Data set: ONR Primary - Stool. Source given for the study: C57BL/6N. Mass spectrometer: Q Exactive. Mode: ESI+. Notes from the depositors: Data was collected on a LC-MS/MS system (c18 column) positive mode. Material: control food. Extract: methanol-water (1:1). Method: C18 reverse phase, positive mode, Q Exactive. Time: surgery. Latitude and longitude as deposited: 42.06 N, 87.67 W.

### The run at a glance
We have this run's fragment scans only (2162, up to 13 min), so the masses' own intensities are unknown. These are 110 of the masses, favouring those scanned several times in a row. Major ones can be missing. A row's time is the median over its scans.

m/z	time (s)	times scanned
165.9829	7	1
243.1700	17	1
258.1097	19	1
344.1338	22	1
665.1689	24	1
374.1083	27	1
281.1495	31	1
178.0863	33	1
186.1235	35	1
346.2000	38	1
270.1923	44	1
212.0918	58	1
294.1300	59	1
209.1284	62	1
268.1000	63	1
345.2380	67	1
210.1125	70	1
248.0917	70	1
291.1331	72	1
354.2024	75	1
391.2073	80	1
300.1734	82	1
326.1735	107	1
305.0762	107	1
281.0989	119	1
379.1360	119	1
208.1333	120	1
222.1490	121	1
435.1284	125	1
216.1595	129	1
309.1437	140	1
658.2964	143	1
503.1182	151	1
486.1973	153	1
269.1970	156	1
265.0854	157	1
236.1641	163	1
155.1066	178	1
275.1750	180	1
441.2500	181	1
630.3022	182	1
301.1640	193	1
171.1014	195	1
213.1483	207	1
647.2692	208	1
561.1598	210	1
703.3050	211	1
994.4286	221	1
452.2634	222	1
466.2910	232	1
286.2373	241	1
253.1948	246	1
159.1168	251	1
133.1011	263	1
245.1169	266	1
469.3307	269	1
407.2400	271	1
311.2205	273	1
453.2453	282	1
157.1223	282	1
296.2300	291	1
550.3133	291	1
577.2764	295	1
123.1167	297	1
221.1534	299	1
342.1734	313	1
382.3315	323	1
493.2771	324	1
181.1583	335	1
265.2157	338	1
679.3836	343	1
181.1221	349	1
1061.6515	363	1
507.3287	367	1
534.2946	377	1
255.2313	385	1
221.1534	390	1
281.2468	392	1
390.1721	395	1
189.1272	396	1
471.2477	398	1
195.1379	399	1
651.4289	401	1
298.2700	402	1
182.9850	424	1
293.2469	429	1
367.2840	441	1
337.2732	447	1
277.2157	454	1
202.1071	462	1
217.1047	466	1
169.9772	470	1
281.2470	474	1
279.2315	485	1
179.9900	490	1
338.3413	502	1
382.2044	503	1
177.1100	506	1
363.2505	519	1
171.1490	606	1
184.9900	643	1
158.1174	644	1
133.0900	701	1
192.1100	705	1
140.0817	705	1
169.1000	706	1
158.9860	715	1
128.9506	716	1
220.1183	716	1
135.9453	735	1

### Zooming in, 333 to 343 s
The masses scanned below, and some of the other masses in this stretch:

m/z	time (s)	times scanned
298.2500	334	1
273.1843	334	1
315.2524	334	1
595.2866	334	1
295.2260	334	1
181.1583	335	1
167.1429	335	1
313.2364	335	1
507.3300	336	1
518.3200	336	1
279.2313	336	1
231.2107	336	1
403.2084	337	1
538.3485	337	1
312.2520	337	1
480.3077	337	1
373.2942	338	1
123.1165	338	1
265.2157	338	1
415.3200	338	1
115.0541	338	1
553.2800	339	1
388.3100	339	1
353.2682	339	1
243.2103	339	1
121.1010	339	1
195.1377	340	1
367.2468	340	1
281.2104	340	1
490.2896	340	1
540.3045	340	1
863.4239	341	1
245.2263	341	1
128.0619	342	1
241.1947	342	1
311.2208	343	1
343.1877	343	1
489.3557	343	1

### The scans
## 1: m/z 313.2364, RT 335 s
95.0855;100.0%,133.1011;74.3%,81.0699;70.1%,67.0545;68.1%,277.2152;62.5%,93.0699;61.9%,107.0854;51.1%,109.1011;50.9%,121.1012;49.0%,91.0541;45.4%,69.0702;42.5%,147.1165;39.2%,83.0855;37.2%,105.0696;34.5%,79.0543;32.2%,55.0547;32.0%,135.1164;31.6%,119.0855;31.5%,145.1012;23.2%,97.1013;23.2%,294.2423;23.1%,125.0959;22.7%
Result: Composition C18H33O4+; not identified further.
Fragment ions: 55.0547 = C4H7+; 67.0545 = C5H7+; 69.0702 = C5H9+; 79.0543 = C6H7+; 81.0699 = C6H9+; 83.0855 = C6H11+; 91.0541 = C7H7+; 93.0699 = C7H9+; 95.0855 = C7H11+; 97.1013 = C7H13+; 105.0696 = C8H9+; 107.0854 = C8H11+; 109.1011 = C8H13+; 119.0855 = C9H11+; 121.1012 = C9H13+ (loss of C9H20O4); 125.0959 = C8H13O+ (loss of C10H20O3); 133.1011 = C10H13+; 135.1164 = C10H15+ (loss of C8H18O4); 145.1012 = C11H13+; 147.1165 = C11H15+; 277.2152 = C18H29O2+ (loss of 2 H2O)

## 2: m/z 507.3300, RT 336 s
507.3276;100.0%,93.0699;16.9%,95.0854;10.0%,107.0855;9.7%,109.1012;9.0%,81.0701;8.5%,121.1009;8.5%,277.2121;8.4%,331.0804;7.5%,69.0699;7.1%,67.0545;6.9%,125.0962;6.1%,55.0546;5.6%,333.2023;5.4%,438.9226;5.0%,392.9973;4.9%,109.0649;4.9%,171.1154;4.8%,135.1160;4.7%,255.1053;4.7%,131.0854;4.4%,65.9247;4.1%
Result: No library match. No formula scored well. Small ions: 131.0854 C10H11+, 125.0962 C8H13O+, 121.1009 C9H13+, 109.1012 C8H13+, 109.0649 C7H9O+, 107.0855 C8H11+, 95.0854 C7H11+, 93.0699 C7H9+, 81.0701 C6H9+, 69.0699 C5H9+, 67.0545 C5H7+, 55.0546 C4H7+.

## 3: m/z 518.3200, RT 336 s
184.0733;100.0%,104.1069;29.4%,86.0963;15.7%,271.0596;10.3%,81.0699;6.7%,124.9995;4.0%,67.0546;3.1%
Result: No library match. Tentative formulas, best first: C24H50NNaO7P+ 0.45. Small ions: 104.1069 C5H14NO+, 86.0963 C5H12N+, 81.0699 C6H9+. Possible markers: 104.1069 (choline).

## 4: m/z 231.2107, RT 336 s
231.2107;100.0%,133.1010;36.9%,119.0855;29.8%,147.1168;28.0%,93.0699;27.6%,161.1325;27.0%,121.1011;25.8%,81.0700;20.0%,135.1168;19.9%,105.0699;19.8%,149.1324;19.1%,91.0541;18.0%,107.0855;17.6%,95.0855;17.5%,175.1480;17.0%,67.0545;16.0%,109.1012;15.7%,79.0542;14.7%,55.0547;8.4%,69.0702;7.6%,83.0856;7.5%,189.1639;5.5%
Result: Composition C17H27+; not identified further.
Fragment ions: 55.0547 = C4H7+ (loss of C13H20); 67.0545 = C5H7+ (loss of C12H20); 69.0702 = C5H9+ (loss of C12H18); 79.0542 = C6H7+ (loss of C11H20); 81.0700 = C6H9+ (loss of C11H18); 83.0856 = C6H11+ (loss of C11H16); 91.0541 = C7H7+ (loss of C10H20); 93.0699 = C7H9+ (loss of C10H18); 95.0855 = C7H11+ (loss of C10H16); 105.0699 = C8H9+ (loss of C9H18); 107.0855 = C8H11+ (loss of C9H16); 109.1012 = C8H13+ (loss of C9H14); 119.0855 = C9H11+ (loss of C8H16); 121.1011 = C9H13+ (loss of C8H14); 133.1010 = C10H13+ (loss of C7H14); 135.1168 = C10H15+ (loss of C7H12); 147.1168 = C11H15+ (loss of C6H12); 149.1324 = C11H17+ (loss of C6H10); 161.1325 = C12H17+ (loss of C5H10); 175.1480 = C13H19+ (loss of C4H8); 189.1639 = C14H21+ (loss of C3H6); 231.2107 = C17H27+ precursor

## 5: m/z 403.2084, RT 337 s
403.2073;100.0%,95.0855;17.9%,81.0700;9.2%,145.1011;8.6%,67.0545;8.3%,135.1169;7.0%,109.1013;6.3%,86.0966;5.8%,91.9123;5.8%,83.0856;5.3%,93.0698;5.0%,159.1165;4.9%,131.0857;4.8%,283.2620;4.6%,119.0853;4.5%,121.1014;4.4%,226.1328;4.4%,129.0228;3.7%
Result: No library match. Tentative formulas, best first: C19H35N2O3S2+ 0.39. Small ions: 159.1165 C12H15+, 145.1011 C11H13+, 135.1169 C10H15+, 131.0857 C10H11+, 121.1014 C9H13+, 119.0853 C9H11+, 109.1013 C8H13+, 95.0855 C7H11+, 93.0698 C7H9+, 86.0966 C5H12N+, 83.0856 C6H11+, 81.0700 C6H9+, 67.0545 C5H7+. Possible markers: 86.0966 (leucine or isoleucine immonium).

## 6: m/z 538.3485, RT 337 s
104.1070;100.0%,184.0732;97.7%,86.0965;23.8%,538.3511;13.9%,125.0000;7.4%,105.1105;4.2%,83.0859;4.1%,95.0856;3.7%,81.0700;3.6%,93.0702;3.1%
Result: Probably LPC 18:1;O, C26H52NO8P, as [M+H]+.
Fragment ions: 83.0859 = C6H11+; 86.0965 = C5H12N+; 104.1070 = C5H14NO+; 125.0000 = C2H6O4P+; 184.0732 = C5H15NO4P+; 538.3511 = C26H53NO8P+ precursor

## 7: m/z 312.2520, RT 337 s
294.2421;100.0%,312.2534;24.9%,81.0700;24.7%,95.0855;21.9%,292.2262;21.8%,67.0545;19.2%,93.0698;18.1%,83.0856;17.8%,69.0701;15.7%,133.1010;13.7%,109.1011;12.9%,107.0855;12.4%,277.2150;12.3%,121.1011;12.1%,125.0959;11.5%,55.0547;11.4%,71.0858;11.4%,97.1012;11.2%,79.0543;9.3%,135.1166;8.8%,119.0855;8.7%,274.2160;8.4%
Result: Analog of FA 18:3;O; mass difference +17.0265, +H3N. Ion formula C18H34NO3+. The scaffold is a hypothesis.
Fragment ions: 55.0547 = C4H7+; 67.0545 = C5H7+; 69.0701 = C5H9+; 71.0858 = C5H11+; 79.0543 = C6H7+; 81.0700 = C6H9+; 83.0856 = C6H11+; 93.0698 = C7H9+; 95.0855 = C7H11+; 97.1012 = C7H13+; 107.0855 = C8H11+; 109.1011 = C8H13+; 119.0855 = C9H11+; 121.1011 = C9H13+ (loss of C9H21NO3); 125.0959 = C8H13O+ (loss of C10H21NO2); 133.1010 = C10H13+; 135.1166 = C10H15+ (loss of C8H19NO3); 277.2150 = C18H29O2+ (loss of H2O + NH3); 294.2421 = C18H32NO2+ (loss of H2O); 312.2534 = C18H34NO3+ precursor

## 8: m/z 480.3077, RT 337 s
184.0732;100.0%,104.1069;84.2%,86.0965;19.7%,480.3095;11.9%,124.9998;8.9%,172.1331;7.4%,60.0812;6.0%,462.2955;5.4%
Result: Lipid: LPC 15:1 (C23H46NO7P, [M+H]+). Double-bond position and branching are not determined.
Fragment ions: 60.0812 = C3H10N+; 86.0965 = C5H12N+; 104.1069 = C5H14NO+; 124.9998 = C2H6O4P+; 172.1331 = C9H18NO2+; 184.0732 = C5H15NO4P+; 480.3095 = C23H47NO7P+ precursor

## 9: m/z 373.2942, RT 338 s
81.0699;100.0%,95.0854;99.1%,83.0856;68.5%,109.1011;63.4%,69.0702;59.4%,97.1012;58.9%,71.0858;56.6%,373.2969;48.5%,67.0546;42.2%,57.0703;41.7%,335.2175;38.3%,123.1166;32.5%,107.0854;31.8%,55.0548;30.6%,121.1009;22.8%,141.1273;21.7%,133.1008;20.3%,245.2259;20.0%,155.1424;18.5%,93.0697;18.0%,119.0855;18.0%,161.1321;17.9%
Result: Tentatively the lipid MG 18:1;O (C21H40O5, [M+H]+).
Fragment ions: 55.0548 = C4H7+; 57.0703 = C4H9+; 67.0546 = C5H7+; 69.0702 = C5H9+; 71.0858 = C5H11+; 81.0699 = C6H9+; 83.0856 = C6H11+; 93.0697 = C7H9+; 95.0854 = C7H11+; 97.1012 = C7H13+; 107.0854 = C8H11+; 109.1011 = C8H13+; 119.0855 = C9H11+; 121.1009 = C9H13+; 123.1166 = C9H15+; 133.1008 = C10H13+; 141.1273 = C9H17O+; 155.1424 = C10H19O+; 161.1321 = C12H17+; 245.2259 = C18H29+; 373.2969 = C21H41O5+ precursor

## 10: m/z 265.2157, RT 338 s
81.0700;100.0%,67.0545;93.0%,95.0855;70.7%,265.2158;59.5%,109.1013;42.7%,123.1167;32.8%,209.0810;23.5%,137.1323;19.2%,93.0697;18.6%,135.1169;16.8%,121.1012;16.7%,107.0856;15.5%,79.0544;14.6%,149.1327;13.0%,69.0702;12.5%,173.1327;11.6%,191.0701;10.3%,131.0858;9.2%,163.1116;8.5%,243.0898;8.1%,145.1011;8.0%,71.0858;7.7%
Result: Composition C17H29O2+; not identified further.
Fragment ions: 67.0545 = C5H7+ (loss of C12H22O2); 69.0702 = C5H9+ (loss of C12H20O2); 71.0858 = C5H11+ (loss of C12H18O2); 79.0544 = C6H7+ (loss of C11H22O2); 81.0700 = C6H9+ (loss of C11H20O2); 93.0697 = C7H9+ (loss of C10H20O2); 95.0855 = C7H11+ (loss of C10H18O2); 107.0856 = C8H11+ (loss of C9H18O2); 109.1013 = C8H13+ (loss of C9H16O2); 121.1012 = C9H13+ (loss of C8H16O2); 123.1167 = C9H15+ (loss of C8H14O2); 131.0858 = C10H11+; 135.1169 = C10H15+ (loss of C7H14O2); 137.1323 = C10H17+ (loss of C7H12O2); 145.1011 = C11H13+; 149.1327 = C11H17+ (loss of C6H12O2); 163.1116 = C11H15O+ (loss of C6H14O); 265.2158 = C17H29O2+ precursor

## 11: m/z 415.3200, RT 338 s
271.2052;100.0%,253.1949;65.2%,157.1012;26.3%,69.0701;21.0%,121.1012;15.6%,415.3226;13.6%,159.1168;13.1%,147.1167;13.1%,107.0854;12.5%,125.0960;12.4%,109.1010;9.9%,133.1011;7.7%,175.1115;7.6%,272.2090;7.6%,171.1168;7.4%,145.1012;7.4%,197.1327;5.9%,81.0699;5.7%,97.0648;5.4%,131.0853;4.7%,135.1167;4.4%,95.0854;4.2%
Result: C27H42O3, seen as [M+H]+. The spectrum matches diosgenin, CC1CCC2(OC1)OC1CC3C4CC=C5CC(O)CCC5(C)C4CCC3(C)C1C2C (MSI level 2). Isomers are not excluded. Belongs to Prenol lipids.
Fragment ions: 81.0699 = C6H9+; 95.0854 = C7H11+; 107.0854 = C8H11+; 109.1010 = C8H13+; 121.1012 = C9H13+; 131.0853 = C10H11+; 133.1011 = C10H13+; 135.1167 = C10H15+; 145.1012 = C11H13+; 147.1167 = C11H15+; 157.1012 = C12H13+; 159.1168 = C12H15+; 171.1168 = C13H15+; 175.1115 = C12H15O+; 197.1327 = C15H17+; 253.1949 = C19H25+ (loss of C8H18O3); 271.2052 = C19H27O+ (loss of C8H16O2); 415.3226 = C27H43O3+ precursor

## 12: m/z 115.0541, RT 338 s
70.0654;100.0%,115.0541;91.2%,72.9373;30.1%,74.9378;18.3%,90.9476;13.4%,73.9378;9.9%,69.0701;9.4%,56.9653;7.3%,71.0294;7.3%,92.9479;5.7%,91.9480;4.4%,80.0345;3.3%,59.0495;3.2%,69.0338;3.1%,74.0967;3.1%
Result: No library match. No formula scored well.

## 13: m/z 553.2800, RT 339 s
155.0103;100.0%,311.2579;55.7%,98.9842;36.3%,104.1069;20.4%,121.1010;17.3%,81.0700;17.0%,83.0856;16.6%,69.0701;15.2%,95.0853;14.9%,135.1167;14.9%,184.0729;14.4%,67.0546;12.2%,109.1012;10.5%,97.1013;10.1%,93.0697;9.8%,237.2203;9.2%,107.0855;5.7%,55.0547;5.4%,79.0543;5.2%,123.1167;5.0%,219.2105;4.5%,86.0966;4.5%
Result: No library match. No formula scored well. Small ions: 135.1167 C10H15+, 123.1167 C9H15+, 121.1010 C9H13+, 109.1012 C8H13+, 107.0855 C8H11+, 104.1069 C5H14NO+, 97.1013 C7H13+, 95.0853 C7H11+, 93.0697 C7H9+, 83.0856 C6H11+, 81.0700 C6H9+, 79.0543 C6H7+, 69.0701 C5H9+, 67.0546 C5H7+, 55.0547 C4H7+. Possible markers: 104.1069 (choline).

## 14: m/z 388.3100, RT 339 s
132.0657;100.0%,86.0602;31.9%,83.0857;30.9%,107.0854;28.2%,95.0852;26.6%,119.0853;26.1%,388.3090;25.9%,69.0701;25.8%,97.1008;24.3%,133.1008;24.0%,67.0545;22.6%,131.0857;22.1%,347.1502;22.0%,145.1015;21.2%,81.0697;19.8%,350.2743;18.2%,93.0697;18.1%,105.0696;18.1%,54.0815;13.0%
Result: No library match. No formula scored well. Small ions: 145.1015 C11H13+, 133.1008 C10H13+, 132.0657 C5H10NO3+, 131.0857 C10H11+, 119.0853 C9H11+, 107.0854 C8H11+, 105.0696 C8H9+, 97.1008 C7H13+, 95.0852 C7H11+, 93.0697 C7H9+, 86.0602 C4H8NO+, 83.0857 C6H11+, 81.0697 C6H9+, 69.0701 C5H9+, 67.0545 C5H7+.

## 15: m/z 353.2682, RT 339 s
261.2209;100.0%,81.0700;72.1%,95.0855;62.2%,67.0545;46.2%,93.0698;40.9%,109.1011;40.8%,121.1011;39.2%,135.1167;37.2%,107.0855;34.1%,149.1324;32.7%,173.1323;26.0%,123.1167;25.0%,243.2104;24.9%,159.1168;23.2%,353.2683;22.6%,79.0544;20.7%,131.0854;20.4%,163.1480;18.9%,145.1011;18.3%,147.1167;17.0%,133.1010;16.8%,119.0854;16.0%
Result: Composition C21H37O4+; not identified further. Likely class: Fatty Acyls.
Fragment ions: 67.0545 = C5H7+; 79.0544 = C6H7+; 81.0700 = C6H9+; 93.0698 = C7H9+; 95.0855 = C7H11+; 107.0855 = C8H11+; 109.1011 = C8H13+; 119.0854 = C9H11+; 121.1011 = C9H13+; 123.1167 = C9H15+; 131.0854 = C10H11+; 133.1010 = C10H13+; 135.1167 = C10H15+; 145.1011 = C11H13+; 147.1167 = C11H15+; 149.1324 = C11H17+; 159.1168 = C12H15+; 163.1480 = C12H19+ (loss of C9H18O4); 173.1323 = C13H17+; 243.2104 = C18H27+; 261.2209 = C18H29O+ (loss of C3H8O3); 353.2683 = C21H37O4+ precursor

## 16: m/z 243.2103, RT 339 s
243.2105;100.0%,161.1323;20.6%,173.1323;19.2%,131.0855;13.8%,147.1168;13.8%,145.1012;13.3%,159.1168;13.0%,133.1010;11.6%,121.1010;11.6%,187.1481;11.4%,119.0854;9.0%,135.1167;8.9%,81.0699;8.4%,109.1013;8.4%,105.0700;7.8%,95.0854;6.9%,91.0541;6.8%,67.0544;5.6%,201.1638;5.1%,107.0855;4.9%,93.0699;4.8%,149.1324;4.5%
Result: Composition C18H27+; not identified further.
Fragment ions: 67.0544 = C5H7+ (loss of C13H20); 81.0699 = C6H9+ (loss of C12H18); 91.0541 = C7H7+ (loss of C11H20); 93.0699 = C7H9+ (loss of C11H18); 95.0854 = C7H11+ (loss of C11H16); 105.0700 = C8H9+ (loss of C10H18); 107.0855 = C8H11+ (loss of C10H16); 109.1013 = C8H13+ (loss of C10H14); 119.0854 = C9H11+ (loss of C9H16); 121.1010 = C9H13+ (loss of C9H14); 131.0855 = C10H11+ (loss of C8H16); 133.1010 = C10H13+ (loss of C8H14); 135.1167 = C10H15+ (loss of C8H12); 145.1012 = C11H13+ (loss of C7H14); 147.1168 = C11H15+ (loss of C7H12); 149.1324 = C11H17+ (loss of C7H10); 159.1168 = C12H15+ (loss of C6H12); 161.1323 = C12H17+ (loss of C6H10); 173.1323 = C13H17+ (loss of C5H10); 187.1481 = C14H19+ (loss of C4H8); 201.1638 = C15H21+ (loss of C3H6); 243.2105 = C18H27+ precursor

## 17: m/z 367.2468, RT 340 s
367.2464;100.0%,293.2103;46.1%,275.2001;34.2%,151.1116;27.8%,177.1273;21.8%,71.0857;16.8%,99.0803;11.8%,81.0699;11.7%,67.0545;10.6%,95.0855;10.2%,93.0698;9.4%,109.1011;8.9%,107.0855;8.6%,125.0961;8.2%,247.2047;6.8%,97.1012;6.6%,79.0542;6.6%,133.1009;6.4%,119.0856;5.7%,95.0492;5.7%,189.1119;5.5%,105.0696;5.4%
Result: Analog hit: FA 18:2;O3 | [M+H-H2O]+ | delta +56.0262 | +C3H4O. Ion formula C21H35O5+. Treat the relationship as a lead only.
Fragment ions: 67.0545 = C5H7+; 79.0542 = C6H7+; 81.0699 = C6H9+; 93.0698 = C7H9+; 95.0492 = C6H7O+; 95.0855 = C7H11+; 97.1012 = C7H13+; 105.0696 = C8H9+; 107.0855 = C8H11+; 109.1011 = C8H13+; 119.0856 = C9H11+; 125.0961 = C8H13O+; 133.1009 = C10H13+; 151.1116 = C10H15O+; 177.1273 = C12H17O+ (loss of C9H18O4); 275.2001 = C18H27O2+ (loss of C3H8O3); 293.2103 = C18H29O3+ (loss of C3H6O2); 367.2464 = C21H35O5+ precursor

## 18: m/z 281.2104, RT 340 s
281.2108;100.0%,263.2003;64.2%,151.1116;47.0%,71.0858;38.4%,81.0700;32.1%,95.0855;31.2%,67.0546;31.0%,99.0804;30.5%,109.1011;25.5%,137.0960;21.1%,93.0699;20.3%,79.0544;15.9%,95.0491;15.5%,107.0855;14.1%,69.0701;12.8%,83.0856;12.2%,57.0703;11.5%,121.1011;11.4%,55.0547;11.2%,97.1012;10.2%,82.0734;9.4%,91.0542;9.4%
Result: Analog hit: FA 18:3;O | [M+H]+ | delta -14.0157 | -CH2. Ion C17H29O3+, neutral C17H28O3. Likely change: one CH2 fewer (demethylated form or lower homolog). The scaffold is a hypothesis.
Fragment ions: 55.0547 = C4H7+; 57.0703 = C4H9+; 67.0546 = C5H7+; 69.0701 = C5H9+; 71.0858 = C5H11+; 79.0544 = C6H7+; 81.0700 = C6H9+; 83.0856 = C6H11+ (loss of C11H18O3); 91.0542 = C7H7+ (loss of C10H22O3); 93.0699 = C7H9+ (loss of C10H20O3); 95.0491 = C6H7O+ (loss of C11H22O2); 95.0855 = C7H11+ (loss of C10H18O3); 97.1012 = C7H13+ (loss of C10H16O3); 99.0804 = C6H11O+ (loss of C11H18O2); 107.0855 = C8H11+ (loss of C9H18O3); 109.1011 = C8H13+ (loss of C9H16O3); 121.1011 = C9H13+ (loss of C8H16O3); 137.0960 = C9H13O+ (loss of C8H16O2); 151.1116 = C10H15O+ (loss of C7H14O2); 263.2003 = C17H27O2+ (loss of H2O); 281.2108 = C17H29O3+ precursor

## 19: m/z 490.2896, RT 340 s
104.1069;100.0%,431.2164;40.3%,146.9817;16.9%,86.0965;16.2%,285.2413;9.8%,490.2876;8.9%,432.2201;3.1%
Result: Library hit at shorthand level: LPC 14:0 | C22H46NO7P | [M+Na]+. Compound class: lysophosphatidylcholine.
Fragment ions: 86.0965 = C5H12N+; 104.1069 = C5H14NO+; 146.9817 = C2H5NaO4P+; 285.2413 = C17H33O3+; 431.2164 = C19H37NaO7P+ (loss of C3H9N); 490.2876 = C22H46NNaO7P+ precursor

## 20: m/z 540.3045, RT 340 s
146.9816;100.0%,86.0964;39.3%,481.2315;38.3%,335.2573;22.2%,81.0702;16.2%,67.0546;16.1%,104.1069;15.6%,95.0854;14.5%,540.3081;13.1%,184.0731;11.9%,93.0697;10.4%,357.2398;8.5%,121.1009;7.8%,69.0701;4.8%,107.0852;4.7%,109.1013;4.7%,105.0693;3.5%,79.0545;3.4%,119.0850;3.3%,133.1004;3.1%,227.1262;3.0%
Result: Tentatively the lipid LPC 18:3 (C26H48NO7P, [M+Na]+).
Fragment ions: 67.0546 = C5H7+; 69.0701 = C5H9+; 81.0702 = C6H9+; 86.0964 = C5H12N+; 93.0697 = C7H9+; 95.0854 = C7H11+; 104.1069 = C5H14NO+; 107.0852 = C8H11+; 109.1013 = C8H13+; 121.1009 = C9H13+; 146.9816 = C2H5NaO4P+; 335.2573 = C21H35O3+; 481.2315 = C23H39NaO7P+ (loss of C3H9N); 540.3081 = C26H48NNaO7P+ precursor

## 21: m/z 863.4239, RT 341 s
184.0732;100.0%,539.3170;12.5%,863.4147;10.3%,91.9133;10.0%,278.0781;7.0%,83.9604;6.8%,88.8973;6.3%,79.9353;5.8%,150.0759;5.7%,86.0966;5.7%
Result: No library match. No formula scored well. Losses from the precursor: C12H20O10 to 539.3170. Small ions: 86.0966 C5H12N+.

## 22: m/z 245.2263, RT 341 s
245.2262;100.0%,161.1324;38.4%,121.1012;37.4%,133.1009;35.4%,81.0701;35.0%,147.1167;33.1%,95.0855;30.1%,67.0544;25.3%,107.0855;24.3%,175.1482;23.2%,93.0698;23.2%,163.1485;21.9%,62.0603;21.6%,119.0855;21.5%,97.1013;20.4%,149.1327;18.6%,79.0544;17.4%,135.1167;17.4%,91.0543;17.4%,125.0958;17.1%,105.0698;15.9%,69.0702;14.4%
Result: Composition C18H29+; not identified further.
Candidates for C18H30O [M+H-H2O]+, with the chance of each: 0.44 octadeca-7,9,12,15-tetraen-6-ol, CCC=CCC=CCC=CC=CC(O)CCCCC; 0.06 octadeca-3,6,10,12-tetraen-9-ol, CCC=CCC=CCC(O)C=CC=CCCCCC; 0.04 octadeca-4,6,9,12-tetraen-3-ol, CCCCCC=CCC=CCC=CC=CC(O)CC; 0.46 other
Fragment ions: 67.0544 = C5H7+ (loss of C13H22); 69.0702 = C5H9+ (loss of C13H20); 79.0544 = C6H7+ (loss of C12H22); 81.0701 = C6H9+ (loss of C12H20); 91.0543 = C7H7+ (loss of C11H22); 93.0698 = C7H9+ (loss of C11H20); 95.0855 = C7H11+ (loss of C11H18); 97.1013 = C7H13+ (loss of C11H16); 105.0698 = C8H9+ (loss of C10H20); 107.0855 = C8H11+ (loss of C10H18); 119.0855 = C9H11+ (loss of C9H18); 121.1012 = C9H13+ (loss of C9H16); 133.1009 = C10H13+ (loss of C8H16); 135.1167 = C10H15+ (loss of C8H14); 147.1167 = C11H15+ (loss of C7H14); 149.1327 = C11H17+ (loss of C7H12); 161.1324 = C12H17+ (loss of C6H12); 163.1485 = C12H19+ (loss of C6H10); 175.1482 = C13H19+ (loss of C5H10); 245.2262 = C18H29+ precursor

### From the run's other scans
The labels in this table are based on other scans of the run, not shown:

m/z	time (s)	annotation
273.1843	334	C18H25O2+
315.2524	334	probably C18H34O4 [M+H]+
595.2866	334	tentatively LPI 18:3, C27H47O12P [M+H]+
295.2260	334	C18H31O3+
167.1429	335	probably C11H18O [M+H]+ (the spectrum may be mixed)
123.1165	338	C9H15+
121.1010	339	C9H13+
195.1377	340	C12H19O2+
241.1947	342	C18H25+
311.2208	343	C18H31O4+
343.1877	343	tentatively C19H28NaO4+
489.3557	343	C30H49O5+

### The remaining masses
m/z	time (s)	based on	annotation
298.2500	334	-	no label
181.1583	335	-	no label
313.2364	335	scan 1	C18H33O4+
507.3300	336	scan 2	no label
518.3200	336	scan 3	no label
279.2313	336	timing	probably [M+H-2H2O]+ of the molecule that gives 315.2524 (C18H34O4)
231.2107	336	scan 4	C17H27+
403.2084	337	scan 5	no label
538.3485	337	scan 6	likely LPC 18:1;O, C26H52NO8P [M+H]+
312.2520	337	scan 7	C18H34NO3+
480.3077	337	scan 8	LPC 15:1, C23H46NO7P [M+H]+
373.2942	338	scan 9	tentatively MG 18:1;O, C21H40O5 [M+H]+
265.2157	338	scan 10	C17H29O2+
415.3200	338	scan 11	putatively diosgenin, C27H42O3 [M+H]+
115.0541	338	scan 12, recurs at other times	no label (perhaps background, or a peak's tail)
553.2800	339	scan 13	no label
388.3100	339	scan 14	no label
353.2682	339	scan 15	C21H37O4+
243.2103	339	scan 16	C18H27+
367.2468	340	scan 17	C21H35O5+
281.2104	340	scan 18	probably C17H28O3 [M+H]+
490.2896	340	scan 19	putatively LPC 14:0, C22H46NO7P [M+Na]+
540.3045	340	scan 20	tentatively LPC 18:3, C26H48NO7P [M+Na]+
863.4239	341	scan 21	no label
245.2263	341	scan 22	C18H29+
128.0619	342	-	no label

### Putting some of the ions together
- At 334 s, 2 masses probably come from one molecule, C18H34O4: 315.2524 [M+H]+ and 279.2313 [M+H-2H2O]+.